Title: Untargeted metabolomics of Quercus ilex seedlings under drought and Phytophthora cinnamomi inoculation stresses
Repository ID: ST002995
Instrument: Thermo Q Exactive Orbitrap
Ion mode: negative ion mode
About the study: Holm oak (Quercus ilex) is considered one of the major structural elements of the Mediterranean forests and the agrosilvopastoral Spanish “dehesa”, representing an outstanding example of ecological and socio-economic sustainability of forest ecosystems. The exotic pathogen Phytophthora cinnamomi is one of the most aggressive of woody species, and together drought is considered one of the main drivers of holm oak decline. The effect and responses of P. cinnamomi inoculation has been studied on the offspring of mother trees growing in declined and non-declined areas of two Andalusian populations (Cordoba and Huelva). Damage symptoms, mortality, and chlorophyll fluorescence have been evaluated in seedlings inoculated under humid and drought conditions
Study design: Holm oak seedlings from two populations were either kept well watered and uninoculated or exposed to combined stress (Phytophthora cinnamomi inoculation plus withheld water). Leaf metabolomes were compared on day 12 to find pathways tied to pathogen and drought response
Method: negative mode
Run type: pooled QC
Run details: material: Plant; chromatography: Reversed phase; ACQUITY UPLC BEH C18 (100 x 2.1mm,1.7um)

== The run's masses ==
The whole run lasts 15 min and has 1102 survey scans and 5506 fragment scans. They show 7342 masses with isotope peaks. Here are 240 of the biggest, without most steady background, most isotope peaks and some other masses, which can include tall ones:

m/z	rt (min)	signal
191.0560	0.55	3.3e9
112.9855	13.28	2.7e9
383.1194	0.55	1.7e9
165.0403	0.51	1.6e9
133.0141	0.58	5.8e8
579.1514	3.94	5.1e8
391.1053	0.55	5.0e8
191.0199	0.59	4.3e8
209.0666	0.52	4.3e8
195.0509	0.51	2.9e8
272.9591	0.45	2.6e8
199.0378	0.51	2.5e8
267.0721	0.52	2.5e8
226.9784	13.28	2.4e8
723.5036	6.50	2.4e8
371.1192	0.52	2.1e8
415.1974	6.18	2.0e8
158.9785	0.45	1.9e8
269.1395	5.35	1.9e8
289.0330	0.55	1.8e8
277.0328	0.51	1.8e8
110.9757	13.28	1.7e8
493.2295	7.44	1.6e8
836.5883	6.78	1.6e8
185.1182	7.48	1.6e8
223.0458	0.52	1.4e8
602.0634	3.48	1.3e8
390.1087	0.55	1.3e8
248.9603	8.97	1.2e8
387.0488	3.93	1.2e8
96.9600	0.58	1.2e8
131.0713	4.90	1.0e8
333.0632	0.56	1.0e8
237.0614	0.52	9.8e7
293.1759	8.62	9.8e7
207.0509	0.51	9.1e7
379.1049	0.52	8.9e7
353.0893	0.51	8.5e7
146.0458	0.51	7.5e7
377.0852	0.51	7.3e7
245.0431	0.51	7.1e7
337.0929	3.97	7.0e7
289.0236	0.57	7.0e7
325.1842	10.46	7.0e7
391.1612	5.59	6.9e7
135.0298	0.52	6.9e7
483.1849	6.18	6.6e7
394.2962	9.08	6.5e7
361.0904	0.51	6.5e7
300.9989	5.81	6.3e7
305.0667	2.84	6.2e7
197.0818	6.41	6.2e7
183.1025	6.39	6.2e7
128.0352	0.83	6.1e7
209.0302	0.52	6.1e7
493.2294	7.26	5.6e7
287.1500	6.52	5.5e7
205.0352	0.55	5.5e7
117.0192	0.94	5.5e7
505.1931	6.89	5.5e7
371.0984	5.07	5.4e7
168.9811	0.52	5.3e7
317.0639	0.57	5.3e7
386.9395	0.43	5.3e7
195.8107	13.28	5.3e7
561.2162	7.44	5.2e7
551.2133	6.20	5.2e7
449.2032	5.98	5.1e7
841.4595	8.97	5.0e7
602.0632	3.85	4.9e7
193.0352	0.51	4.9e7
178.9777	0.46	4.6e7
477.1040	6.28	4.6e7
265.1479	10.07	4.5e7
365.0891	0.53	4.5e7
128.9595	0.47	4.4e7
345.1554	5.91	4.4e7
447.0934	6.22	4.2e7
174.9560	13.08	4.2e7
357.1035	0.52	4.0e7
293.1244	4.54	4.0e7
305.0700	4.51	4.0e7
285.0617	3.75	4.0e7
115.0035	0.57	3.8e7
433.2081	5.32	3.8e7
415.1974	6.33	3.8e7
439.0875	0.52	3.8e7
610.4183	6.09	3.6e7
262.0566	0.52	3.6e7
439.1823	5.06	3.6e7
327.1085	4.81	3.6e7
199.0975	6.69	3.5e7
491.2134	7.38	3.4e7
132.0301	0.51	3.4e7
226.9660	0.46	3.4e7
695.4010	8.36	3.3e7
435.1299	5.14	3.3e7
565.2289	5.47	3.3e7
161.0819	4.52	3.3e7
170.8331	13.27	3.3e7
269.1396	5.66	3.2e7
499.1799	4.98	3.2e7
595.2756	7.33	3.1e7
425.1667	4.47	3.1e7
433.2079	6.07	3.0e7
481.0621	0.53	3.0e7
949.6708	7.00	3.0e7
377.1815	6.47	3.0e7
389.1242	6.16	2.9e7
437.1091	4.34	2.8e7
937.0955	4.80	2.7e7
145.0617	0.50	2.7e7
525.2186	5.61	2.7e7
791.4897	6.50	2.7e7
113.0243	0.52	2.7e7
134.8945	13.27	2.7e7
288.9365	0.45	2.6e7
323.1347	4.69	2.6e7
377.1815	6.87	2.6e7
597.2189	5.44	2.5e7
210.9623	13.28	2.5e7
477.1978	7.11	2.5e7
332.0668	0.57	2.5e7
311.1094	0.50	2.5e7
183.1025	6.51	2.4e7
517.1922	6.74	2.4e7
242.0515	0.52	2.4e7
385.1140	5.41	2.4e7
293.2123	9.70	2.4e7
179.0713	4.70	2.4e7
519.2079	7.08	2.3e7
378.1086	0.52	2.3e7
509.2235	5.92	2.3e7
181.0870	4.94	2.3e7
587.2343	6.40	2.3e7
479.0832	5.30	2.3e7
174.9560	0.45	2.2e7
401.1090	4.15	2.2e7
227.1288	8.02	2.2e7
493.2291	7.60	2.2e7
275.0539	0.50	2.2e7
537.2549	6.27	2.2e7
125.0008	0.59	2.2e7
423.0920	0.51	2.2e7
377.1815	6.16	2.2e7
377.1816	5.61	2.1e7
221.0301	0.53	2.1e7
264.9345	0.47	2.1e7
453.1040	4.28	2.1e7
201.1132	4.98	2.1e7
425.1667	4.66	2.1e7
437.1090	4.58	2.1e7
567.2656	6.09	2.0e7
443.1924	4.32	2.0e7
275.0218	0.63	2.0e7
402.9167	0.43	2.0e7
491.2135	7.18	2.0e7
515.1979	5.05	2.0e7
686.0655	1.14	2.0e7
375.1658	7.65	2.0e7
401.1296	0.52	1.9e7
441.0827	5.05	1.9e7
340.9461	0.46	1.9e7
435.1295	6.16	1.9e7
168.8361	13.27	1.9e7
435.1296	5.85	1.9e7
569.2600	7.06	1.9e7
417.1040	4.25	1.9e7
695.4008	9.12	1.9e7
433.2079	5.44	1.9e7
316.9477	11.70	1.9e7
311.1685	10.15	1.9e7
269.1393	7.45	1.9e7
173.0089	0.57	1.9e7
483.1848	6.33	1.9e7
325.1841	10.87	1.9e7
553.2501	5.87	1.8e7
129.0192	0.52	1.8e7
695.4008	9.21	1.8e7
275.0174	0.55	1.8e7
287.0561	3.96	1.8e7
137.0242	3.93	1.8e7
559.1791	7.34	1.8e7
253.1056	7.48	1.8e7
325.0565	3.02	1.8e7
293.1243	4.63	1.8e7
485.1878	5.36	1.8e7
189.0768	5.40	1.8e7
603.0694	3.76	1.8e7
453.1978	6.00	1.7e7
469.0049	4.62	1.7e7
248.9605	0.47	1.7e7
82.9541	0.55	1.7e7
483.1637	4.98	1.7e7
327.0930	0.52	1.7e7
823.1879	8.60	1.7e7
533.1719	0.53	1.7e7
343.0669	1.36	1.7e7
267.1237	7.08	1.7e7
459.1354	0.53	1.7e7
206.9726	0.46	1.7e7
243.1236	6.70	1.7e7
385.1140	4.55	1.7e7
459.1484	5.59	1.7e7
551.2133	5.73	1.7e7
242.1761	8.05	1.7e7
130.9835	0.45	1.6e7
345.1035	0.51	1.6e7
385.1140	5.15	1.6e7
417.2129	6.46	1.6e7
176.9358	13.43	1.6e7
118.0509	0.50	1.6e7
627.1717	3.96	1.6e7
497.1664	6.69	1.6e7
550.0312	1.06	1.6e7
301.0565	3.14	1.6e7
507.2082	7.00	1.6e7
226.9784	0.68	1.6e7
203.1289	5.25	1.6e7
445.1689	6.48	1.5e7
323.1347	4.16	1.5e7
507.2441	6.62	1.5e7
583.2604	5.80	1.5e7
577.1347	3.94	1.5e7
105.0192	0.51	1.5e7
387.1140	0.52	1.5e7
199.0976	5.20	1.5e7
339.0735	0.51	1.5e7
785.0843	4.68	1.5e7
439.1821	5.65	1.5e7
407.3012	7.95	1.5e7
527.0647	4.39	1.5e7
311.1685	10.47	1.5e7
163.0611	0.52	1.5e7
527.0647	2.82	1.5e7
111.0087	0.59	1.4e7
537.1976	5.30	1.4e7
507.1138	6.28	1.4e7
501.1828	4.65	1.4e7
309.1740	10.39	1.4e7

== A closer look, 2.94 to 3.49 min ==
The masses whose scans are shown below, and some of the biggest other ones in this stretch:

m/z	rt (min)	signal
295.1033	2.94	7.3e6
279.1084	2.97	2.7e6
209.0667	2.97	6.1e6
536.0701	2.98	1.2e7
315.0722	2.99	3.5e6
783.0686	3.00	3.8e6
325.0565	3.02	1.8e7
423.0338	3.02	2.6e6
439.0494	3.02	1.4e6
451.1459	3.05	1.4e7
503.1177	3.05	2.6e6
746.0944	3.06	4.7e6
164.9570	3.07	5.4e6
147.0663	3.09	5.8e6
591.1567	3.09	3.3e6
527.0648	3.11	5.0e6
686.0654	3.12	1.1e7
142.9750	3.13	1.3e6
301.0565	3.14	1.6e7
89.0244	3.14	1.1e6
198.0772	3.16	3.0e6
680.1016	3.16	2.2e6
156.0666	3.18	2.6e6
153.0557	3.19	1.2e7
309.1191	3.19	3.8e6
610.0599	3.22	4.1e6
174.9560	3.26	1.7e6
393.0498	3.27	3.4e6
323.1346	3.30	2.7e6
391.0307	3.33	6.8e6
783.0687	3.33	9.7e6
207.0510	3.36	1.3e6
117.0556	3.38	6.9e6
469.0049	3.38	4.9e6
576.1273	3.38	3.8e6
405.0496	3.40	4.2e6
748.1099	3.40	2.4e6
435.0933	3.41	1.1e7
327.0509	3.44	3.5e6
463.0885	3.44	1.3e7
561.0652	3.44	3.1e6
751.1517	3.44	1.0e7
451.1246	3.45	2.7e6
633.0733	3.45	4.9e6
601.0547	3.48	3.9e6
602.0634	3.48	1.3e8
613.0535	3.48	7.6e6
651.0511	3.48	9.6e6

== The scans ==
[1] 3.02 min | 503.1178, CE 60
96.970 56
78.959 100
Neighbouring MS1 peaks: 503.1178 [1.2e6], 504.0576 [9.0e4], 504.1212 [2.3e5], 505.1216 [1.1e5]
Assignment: Tentative formulas, best first: C17H28O15P-, score 0.50; C18H24N4O11P-, score 0.16. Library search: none.

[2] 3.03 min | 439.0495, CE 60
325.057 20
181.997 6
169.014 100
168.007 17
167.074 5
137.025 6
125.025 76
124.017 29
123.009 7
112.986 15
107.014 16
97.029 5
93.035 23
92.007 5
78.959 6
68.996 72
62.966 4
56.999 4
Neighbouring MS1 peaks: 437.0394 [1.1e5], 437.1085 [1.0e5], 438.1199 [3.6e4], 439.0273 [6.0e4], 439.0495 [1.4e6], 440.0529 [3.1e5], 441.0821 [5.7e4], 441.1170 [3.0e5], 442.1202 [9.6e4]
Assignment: Ion formula probably C16H14F3O11-. Confidence 0.66.
Peak formulas, by exact mass:
68.996 CF3-
93.035 C6H5O-
97.029 C5H5O2-
112.986 C2F3O2-
124.017 C6H4O3-•
125.025 C6H5O3-
169.014 C7H5O5-
325.057 C14H13O9-

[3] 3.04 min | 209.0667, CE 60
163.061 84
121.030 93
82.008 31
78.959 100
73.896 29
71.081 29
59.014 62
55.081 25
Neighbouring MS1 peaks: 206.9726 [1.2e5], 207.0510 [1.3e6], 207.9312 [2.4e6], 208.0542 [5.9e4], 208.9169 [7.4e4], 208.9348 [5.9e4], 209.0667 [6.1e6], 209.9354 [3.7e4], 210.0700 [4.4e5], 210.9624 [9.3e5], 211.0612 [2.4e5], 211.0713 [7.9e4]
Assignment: Ion formula C7H13O7-; adduct and structure open.

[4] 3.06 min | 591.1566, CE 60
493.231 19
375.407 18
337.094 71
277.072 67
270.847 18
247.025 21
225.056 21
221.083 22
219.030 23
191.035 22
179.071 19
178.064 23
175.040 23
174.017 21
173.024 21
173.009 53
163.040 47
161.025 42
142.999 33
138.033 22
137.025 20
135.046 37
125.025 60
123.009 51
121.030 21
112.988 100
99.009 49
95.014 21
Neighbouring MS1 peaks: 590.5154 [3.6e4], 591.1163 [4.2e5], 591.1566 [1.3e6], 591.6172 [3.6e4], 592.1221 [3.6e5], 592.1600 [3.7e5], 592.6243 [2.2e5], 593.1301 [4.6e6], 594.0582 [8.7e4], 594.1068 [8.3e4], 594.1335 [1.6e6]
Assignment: Ion formula probably C24H31O17-. Confidence 0.78.
Peak formulas, by exact mass:
95.014 C5H3O2-
99.009 C4H3O3-
112.988 C4HO4-
121.030 C7H5O2-
125.025 C6H5O3-
135.046 C8H7O2-
137.025 C7H5O3-
138.033 C7H6O3-•
142.999 C5H3O5-
161.025 C9H5O3-
163.040 C9H7O3-
173.009 C6H5O6-
174.017 C6H6O6-•
175.040 C10H7O3-
178.064 C10H10O3-•
179.071 C10H11O3-
191.035 C10H7O4-
219.030 C11H7O5-
221.083 C12H13O4-
225.056 C14H9O3-
247.025 C12H7O6-
277.072 C14H13O6-

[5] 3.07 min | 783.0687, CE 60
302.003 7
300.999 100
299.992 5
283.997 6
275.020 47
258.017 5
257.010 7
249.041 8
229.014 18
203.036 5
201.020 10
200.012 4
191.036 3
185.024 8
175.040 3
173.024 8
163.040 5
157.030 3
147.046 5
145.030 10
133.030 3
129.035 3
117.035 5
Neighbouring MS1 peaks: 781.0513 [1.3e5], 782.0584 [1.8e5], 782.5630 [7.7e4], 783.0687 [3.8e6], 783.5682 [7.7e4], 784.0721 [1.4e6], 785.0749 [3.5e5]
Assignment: [M-H]- of C34H24O22; a weak lead is O=C1OC2C(O)OC3COC(=O)c4cc(O)c(O)c(O)c4-c4c(cc(O)c(O)c4O)C(=O)OC3C2OC(=O)c2cc(O)c(O)c(O)c2-c2cc1c(O)c(O)c2O or something close to it. Confidence 0.52.
Peak formulas, by exact mass:
117.035 C8H5O-
145.030 C9H5O2-
147.046 C9H7O2-
163.040 C9H7O3-
203.036 C11H7O4-
249.041 C12H9O6-
275.020 C13H7O7-

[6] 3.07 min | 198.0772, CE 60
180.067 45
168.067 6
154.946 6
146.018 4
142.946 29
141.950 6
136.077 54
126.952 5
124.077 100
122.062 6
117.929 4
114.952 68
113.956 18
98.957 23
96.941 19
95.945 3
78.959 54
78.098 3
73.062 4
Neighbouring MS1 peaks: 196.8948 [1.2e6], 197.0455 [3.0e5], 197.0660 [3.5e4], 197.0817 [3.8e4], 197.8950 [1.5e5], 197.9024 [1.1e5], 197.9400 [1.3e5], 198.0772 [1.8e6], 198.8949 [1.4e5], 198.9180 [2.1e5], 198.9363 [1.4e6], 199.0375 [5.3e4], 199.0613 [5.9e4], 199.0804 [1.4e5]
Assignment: Likely formula C9H13NO4 ([M-H]-, ion C9H12NO4-). Some main peaks are unassigned, so the spectrum may be mixed.

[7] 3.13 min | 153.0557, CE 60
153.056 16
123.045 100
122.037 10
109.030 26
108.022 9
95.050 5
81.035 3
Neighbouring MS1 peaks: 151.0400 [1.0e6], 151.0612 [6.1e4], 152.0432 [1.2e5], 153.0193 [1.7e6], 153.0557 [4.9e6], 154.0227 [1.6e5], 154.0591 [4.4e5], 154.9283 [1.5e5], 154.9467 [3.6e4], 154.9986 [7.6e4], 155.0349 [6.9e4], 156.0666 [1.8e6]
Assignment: Tentatively Hydroxytyrosol, OCCc1ccc(O)c(O)c1 (C8H10O3, [M-H]-). Confidence 0.68.
Candidates for C8H10O3 [M-H]-, with the chance of each:
0.68 Hydroxytyrosol, OCCc1ccc(O)c(O)c1
0.06 5-hydroxy-2-oxabicyclo[3.3.1]non-7-en-6-one, O=C1C=CC2CC1(O)CCO2
0.04 4-hydroxy-4-(2-hydroxyethyl)cyclohexa-2,5-dien-1-one, O=C1C=CC(O)(CCO)C=C1
0.22 none of these
Peak formulas, by exact mass:
95.050 C6H7O- (loss of C2H2O2)
109.030 C6H5O2- (loss of C2H4O)
123.045 C7H7O2- (loss of CH2O)
153.056 C8H9O3- (precursor)

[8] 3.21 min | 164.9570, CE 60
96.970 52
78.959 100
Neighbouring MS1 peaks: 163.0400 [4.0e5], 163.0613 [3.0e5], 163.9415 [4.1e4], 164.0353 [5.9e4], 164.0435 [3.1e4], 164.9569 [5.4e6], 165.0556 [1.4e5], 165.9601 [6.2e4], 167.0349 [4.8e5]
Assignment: [M+Na-2H]- of CH5O6P; a weak lead is dihydroxymethyl dihydrogen phosphate, O=P(O)(O)OC(O)O or something close to it. This ion alone may not settle the call. Confidence 0.51.
Peak formulas, by exact mass:
78.959 O3P- (loss of CH3NaO3)
96.970 H2O4P- (loss of CHNaO2)

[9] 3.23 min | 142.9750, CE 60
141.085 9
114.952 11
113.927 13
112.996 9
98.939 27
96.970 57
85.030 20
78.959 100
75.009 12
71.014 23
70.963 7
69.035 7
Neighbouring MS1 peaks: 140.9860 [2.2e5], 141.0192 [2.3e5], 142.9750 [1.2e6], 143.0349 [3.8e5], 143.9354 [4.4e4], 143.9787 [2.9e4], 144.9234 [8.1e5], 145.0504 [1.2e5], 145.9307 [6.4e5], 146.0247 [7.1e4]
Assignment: Ion formula probably CH4O6P-. Confidence 0.87.
Peak formulas, by exact mass:
78.959 O3P- (loss of CH2O2 + H2O)
96.970 H2O4P- (loss of CH2O2)

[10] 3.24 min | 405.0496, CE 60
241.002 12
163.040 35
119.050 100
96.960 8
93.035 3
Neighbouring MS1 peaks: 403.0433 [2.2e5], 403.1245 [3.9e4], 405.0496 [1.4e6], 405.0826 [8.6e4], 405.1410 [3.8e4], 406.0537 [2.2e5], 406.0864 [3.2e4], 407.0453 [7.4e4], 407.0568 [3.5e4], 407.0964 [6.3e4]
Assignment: Likely formula C15H18O11S ([M-H]-, ion C15H17O11S-). Confidence 0.99.
Candidates for C15H18O11S [M-H]-, with the chance of each:
0.06 O=C(O)C=Cc1ccc(OC2OC(CO)C(O)C(O)C2OS(=O)(=O)O)cc1 (in silico)
0.06 O=C(O)C=Cc1ccccc1OC1OC(CO)C(O)C(O)C1OS(=O)(=O)O (in silico)
0.05 O=C(C=Cc1ccc(O)cc1)OC1OC(CO)C(O)C(O)C1OS(=O)(=O)O
0.83 none of these
Peak formulas, by exact mass:
96.960 HO4S-
119.050 C8H7O-
163.040 C9H7O3-
241.002 C6H9O8S-

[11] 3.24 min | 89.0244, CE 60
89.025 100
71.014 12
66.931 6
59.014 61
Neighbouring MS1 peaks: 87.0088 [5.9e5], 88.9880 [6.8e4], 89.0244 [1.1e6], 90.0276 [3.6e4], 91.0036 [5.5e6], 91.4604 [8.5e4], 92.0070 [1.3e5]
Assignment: Likely formula C3H6O3 ([M-H]-, ion C3H5O3-). Confidence 0.91.
Candidates for C3H6O3 [M-H]-, with the chance of each:
0.24 2-methyloxirane-2,3-diol, CC1(O)OC1O
0.12 Dihydroxyacetone, O=C(CO)CO
0.11 cyclopropane-1,1,2-triol, OC1CC1(O)O
0.10 Methoxyacetic acid, COCC(=O)O
0.43 none of these
Peak formulas, by exact mass:
59.014 C2H3O2- (loss of CH2O)
71.014 C3H3O2- (loss of H2O)
89.025 C3H5O3- (precursor)

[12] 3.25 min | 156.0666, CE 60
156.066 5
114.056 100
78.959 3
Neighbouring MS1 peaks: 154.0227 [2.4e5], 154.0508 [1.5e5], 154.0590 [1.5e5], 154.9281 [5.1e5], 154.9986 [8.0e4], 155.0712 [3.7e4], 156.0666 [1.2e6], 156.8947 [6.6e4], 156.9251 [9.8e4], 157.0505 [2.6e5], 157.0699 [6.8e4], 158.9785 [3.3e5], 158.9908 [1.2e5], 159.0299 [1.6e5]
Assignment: Ion formula C7H10NO3-; adduct and structure open. Possibly formed in the source. Confidence 1.00.
Peak formulas, by exact mass:
114.056 C5H8NO2- (loss of C2H2O)
156.066 C7H10NO3- (precursor)

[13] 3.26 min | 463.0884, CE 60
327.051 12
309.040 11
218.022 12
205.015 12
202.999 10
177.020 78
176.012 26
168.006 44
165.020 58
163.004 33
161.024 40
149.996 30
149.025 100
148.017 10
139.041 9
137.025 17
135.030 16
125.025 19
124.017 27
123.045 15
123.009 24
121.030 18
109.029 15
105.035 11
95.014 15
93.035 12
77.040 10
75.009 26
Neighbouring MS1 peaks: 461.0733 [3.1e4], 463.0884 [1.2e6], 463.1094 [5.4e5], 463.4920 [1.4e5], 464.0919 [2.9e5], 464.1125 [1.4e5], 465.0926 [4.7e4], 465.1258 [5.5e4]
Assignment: Likely formula C21H20O12 ([M-H]-, ion C21H19O12-). Confidence 0.78.
Peak formulas, by exact mass:
75.009 C2H3O3-
77.040 C6H5-
93.035 C6H5O-
95.014 C5H3O2-
105.035 C7H5O-
109.029 C6H5O2-
121.030 C7H5O2-
123.045 C7H7O2-
124.017 C6H4O3-•
125.025 C6H5O3-
135.030 C4H7O5-
137.025 C7H5O3-
139.041 C7H7O3-
149.025 C8H5O3-
161.024 C9H5O3-
165.020 C8H5O4-
168.006 C7H4O5-•
177.020 C9H5O4-
218.022 C11H6O5-•
309.040 C17H9O6-
327.051 C17H11O7-

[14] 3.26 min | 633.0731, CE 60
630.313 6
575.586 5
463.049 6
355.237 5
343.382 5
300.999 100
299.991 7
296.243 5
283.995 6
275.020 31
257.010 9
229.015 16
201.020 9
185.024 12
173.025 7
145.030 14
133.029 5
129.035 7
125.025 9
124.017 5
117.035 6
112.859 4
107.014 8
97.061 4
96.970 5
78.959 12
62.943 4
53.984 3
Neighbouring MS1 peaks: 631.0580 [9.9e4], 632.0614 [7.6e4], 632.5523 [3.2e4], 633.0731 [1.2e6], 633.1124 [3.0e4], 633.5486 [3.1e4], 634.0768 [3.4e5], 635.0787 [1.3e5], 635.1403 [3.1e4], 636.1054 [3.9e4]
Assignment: Level 3: C27H22O18 | [M-H]- | Corilagin or isomer | O=C1OCC2OC(OC(=O)c3cc(O)c(O)c(O)c3)C(O)C(OC(=O)c3cc(O)c(O)c(O)c3-c3c1cc(O)c(O)c3O)C2O.
Peak formulas, by exact mass:
117.035 C8H5O-
125.025 C6H5O3-
129.035 C9H5O-
145.030 C9H5O2-
275.020 C13H7O7-

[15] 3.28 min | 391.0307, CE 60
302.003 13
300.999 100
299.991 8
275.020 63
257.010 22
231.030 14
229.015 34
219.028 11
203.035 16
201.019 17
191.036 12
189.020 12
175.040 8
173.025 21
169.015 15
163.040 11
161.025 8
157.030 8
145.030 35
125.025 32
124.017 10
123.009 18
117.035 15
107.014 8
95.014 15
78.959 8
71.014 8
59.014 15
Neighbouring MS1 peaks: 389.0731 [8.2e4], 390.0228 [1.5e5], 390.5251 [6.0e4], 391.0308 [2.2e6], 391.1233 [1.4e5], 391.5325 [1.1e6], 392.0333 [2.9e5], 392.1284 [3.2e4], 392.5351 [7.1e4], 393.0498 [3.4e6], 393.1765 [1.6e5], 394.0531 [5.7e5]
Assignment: Likely multiply charged ion. This ion alone may not settle the call. Confidence 0.90.

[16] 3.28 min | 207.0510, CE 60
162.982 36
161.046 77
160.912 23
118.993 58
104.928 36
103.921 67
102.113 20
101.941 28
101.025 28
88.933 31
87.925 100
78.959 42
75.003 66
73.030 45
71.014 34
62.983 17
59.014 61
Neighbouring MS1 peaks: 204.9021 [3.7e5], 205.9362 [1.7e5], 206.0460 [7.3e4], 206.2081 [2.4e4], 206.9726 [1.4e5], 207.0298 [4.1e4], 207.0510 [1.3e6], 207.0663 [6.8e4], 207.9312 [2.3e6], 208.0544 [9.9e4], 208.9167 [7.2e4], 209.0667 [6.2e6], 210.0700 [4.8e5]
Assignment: Ion formula C7H11O7-; adduct and structure open. Some main peaks are unassigned, so the spectrum may be mixed.

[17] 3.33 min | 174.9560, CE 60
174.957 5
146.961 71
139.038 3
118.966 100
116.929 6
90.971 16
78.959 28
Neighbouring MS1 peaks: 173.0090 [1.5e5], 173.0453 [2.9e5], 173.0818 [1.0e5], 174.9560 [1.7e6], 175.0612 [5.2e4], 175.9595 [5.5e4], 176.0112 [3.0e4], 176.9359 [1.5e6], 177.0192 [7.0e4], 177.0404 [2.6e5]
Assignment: Likely inorganic or metal-containing ion. Confidence 0.80.

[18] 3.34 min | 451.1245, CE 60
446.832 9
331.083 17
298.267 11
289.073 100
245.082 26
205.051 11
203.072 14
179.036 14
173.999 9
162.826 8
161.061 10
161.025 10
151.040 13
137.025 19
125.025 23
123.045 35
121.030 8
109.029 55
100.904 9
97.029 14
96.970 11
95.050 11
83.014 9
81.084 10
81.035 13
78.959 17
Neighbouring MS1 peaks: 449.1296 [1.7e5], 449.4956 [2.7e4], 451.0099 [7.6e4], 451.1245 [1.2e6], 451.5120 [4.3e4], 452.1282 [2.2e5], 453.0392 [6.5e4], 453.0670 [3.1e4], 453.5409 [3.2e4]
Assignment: [M-H]- of C21H24O11; a weak lead is Catechin 7-O-glucopyranoside, OCC1OC(Oc2cc(O)c3c(c2)OC(c2ccc(O)c(O)c2)C(O)C3)C(O)C(O)C1O or something close to it. Confidence 0.52.
Candidates for C21H24O11 [M-H]-, with the chance of each:
0.38 Catechin 7-O-glucopyranoside, OCC1OC(Oc2cc(O)c3c(c2)OC(c2ccc(O)c(O)c2)C(O)C3)C(O)C(O)C1O
0.14 Catechin-5-O-glucoside, OCC1OC(Oc2cc(O)cc3c2CC(O)C(c2ccc(O)c(O)c2)O3)C(O)C(O)C1O
0.48 none of these
Peak formulas, by exact mass:
81.035 C5H5O-
83.014 C4H3O2-
95.050 C6H7O-
97.029 C5H5O2-
109.029 C6H5O2-
121.030 C7H5O2-
123.045 C7H7O2-
125.025 C6H5O3-
137.025 C7H5O3-
151.040 C8H7O3-
161.025 C9H5O3-
161.061 C10H9O2-
179.036 C9H7O4-
203.072 C12H11O3-
205.051 C11H9O4-
245.082 C14H13O4-
289.073 C15H13O6-
331.083 C17H15O7-

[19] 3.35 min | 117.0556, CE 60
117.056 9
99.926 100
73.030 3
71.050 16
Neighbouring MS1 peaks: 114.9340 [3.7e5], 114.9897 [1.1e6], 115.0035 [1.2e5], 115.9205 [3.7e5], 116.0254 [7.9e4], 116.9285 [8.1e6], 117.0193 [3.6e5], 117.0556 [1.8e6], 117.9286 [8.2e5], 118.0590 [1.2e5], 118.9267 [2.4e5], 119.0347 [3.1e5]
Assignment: Ion formula C5H9O3-; adduct and structure open. This scan alone may not settle the call. The spectrum may be mixed.

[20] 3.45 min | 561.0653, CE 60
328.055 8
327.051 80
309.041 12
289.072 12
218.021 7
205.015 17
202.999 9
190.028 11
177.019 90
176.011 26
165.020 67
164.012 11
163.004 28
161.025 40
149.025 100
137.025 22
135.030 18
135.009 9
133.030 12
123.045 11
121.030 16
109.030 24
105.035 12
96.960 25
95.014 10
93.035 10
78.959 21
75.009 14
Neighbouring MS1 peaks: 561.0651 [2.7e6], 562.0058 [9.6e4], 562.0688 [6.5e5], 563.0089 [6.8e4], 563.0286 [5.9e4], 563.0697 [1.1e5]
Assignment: Tentative formulas, best first: C21H22O16P-, score 0.63. If right, neutral C21H23O16P, [M-H]-. Under C21H22O16P-: fragment formulas: 327.051 C17H11O7-, 309.041 C17H9O6-, 289.072 C15H13O6-, 177.019 C9H5O4-, 165.020 C8H5O4-, 161.025 C9H5O3-, 149.025 C8H5O3-, 137.025 C7H5O3-, 135.030 C4H7O5-, 133.030 C8H5O2-, 123.045 C7H7O2-, 121.030 C7H5O2-, 109.030 C6H5O2-, 105.035 C7H5O-, 95.014 C5H3O2-, 93.035 C6H5O-, 78.959 O3P-, 75.009 C2H3O3-. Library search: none.

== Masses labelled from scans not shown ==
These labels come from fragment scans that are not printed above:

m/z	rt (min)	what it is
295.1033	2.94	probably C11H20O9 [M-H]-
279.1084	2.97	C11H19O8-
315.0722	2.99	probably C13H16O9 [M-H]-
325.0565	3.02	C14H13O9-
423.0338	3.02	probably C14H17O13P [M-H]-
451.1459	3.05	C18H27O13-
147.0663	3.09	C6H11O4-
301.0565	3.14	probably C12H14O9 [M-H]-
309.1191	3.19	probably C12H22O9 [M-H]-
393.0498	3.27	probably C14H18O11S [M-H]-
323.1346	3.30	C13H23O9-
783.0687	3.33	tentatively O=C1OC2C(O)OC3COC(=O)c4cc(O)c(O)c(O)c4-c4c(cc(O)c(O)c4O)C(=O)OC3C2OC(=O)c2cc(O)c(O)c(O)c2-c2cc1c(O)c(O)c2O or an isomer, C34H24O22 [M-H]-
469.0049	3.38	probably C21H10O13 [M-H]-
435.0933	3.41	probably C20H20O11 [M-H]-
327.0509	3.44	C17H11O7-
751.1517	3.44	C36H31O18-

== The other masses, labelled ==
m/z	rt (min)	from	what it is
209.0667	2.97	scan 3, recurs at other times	probably C7H13O7- (perhaps background, or a peak's tail)
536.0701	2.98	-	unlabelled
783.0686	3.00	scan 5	tentatively O=C1OC2C(O)OC3COC(=O)c4cc(O)c(O)c(O)c4-c4c(cc(O)c(O)c4O)C(=O)OC3C2OC(=O)c2cc(O)c(O)c(O)c2-c2cc1c(O)c(O)c2O or an isomer, C34H24O22 [M-H]-
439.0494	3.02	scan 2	tentatively C16H14F3O11-
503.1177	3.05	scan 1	unlabelled
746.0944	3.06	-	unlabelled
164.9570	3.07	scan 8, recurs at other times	tentatively dihydroxymethyl dihydrogen phosphate or an isomer, CH5O6P [M+Na-2H]- (perhaps background, or a peak's tail)
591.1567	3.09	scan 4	tentatively C24H31O17-
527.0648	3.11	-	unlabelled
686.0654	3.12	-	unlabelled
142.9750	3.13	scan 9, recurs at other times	tentatively CH4O6P- (perhaps background, or a peak's tail)
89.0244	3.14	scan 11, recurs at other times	probably C3H6O3 [M-H]- (perhaps background, or a peak's tail)
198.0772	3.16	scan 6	probably C9H13NO4 [M-H]- (the spectrum may be mixed)
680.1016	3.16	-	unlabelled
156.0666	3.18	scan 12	C7H10NO3-
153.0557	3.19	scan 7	tentatively Hydroxytyrosol, C8H10O3 [M-H]-
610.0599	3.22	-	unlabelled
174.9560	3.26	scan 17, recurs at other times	probably an inorganic or metal-containing ion (perhaps background, or a peak's tail)
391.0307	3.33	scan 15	probably a multiply charged ion
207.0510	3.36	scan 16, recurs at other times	probably C7H11O7- (the spectrum may be mixed) (perhaps background, or a peak's tail)
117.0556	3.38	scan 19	probably C5H9O3- (the spectrum may be mixed)
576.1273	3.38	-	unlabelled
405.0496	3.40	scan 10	probably C15H18O11S [M-H]-
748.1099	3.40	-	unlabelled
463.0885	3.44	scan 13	probably C21H20O12 [M-H]-
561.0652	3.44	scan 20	unlabelled
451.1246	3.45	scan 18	tentatively Catechin 7-O-glucopyranoside or an isomer, C21H24O11 [M-H]-
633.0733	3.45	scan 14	tentatively Corilagin or an isomer, C27H22O18 [M-H]-
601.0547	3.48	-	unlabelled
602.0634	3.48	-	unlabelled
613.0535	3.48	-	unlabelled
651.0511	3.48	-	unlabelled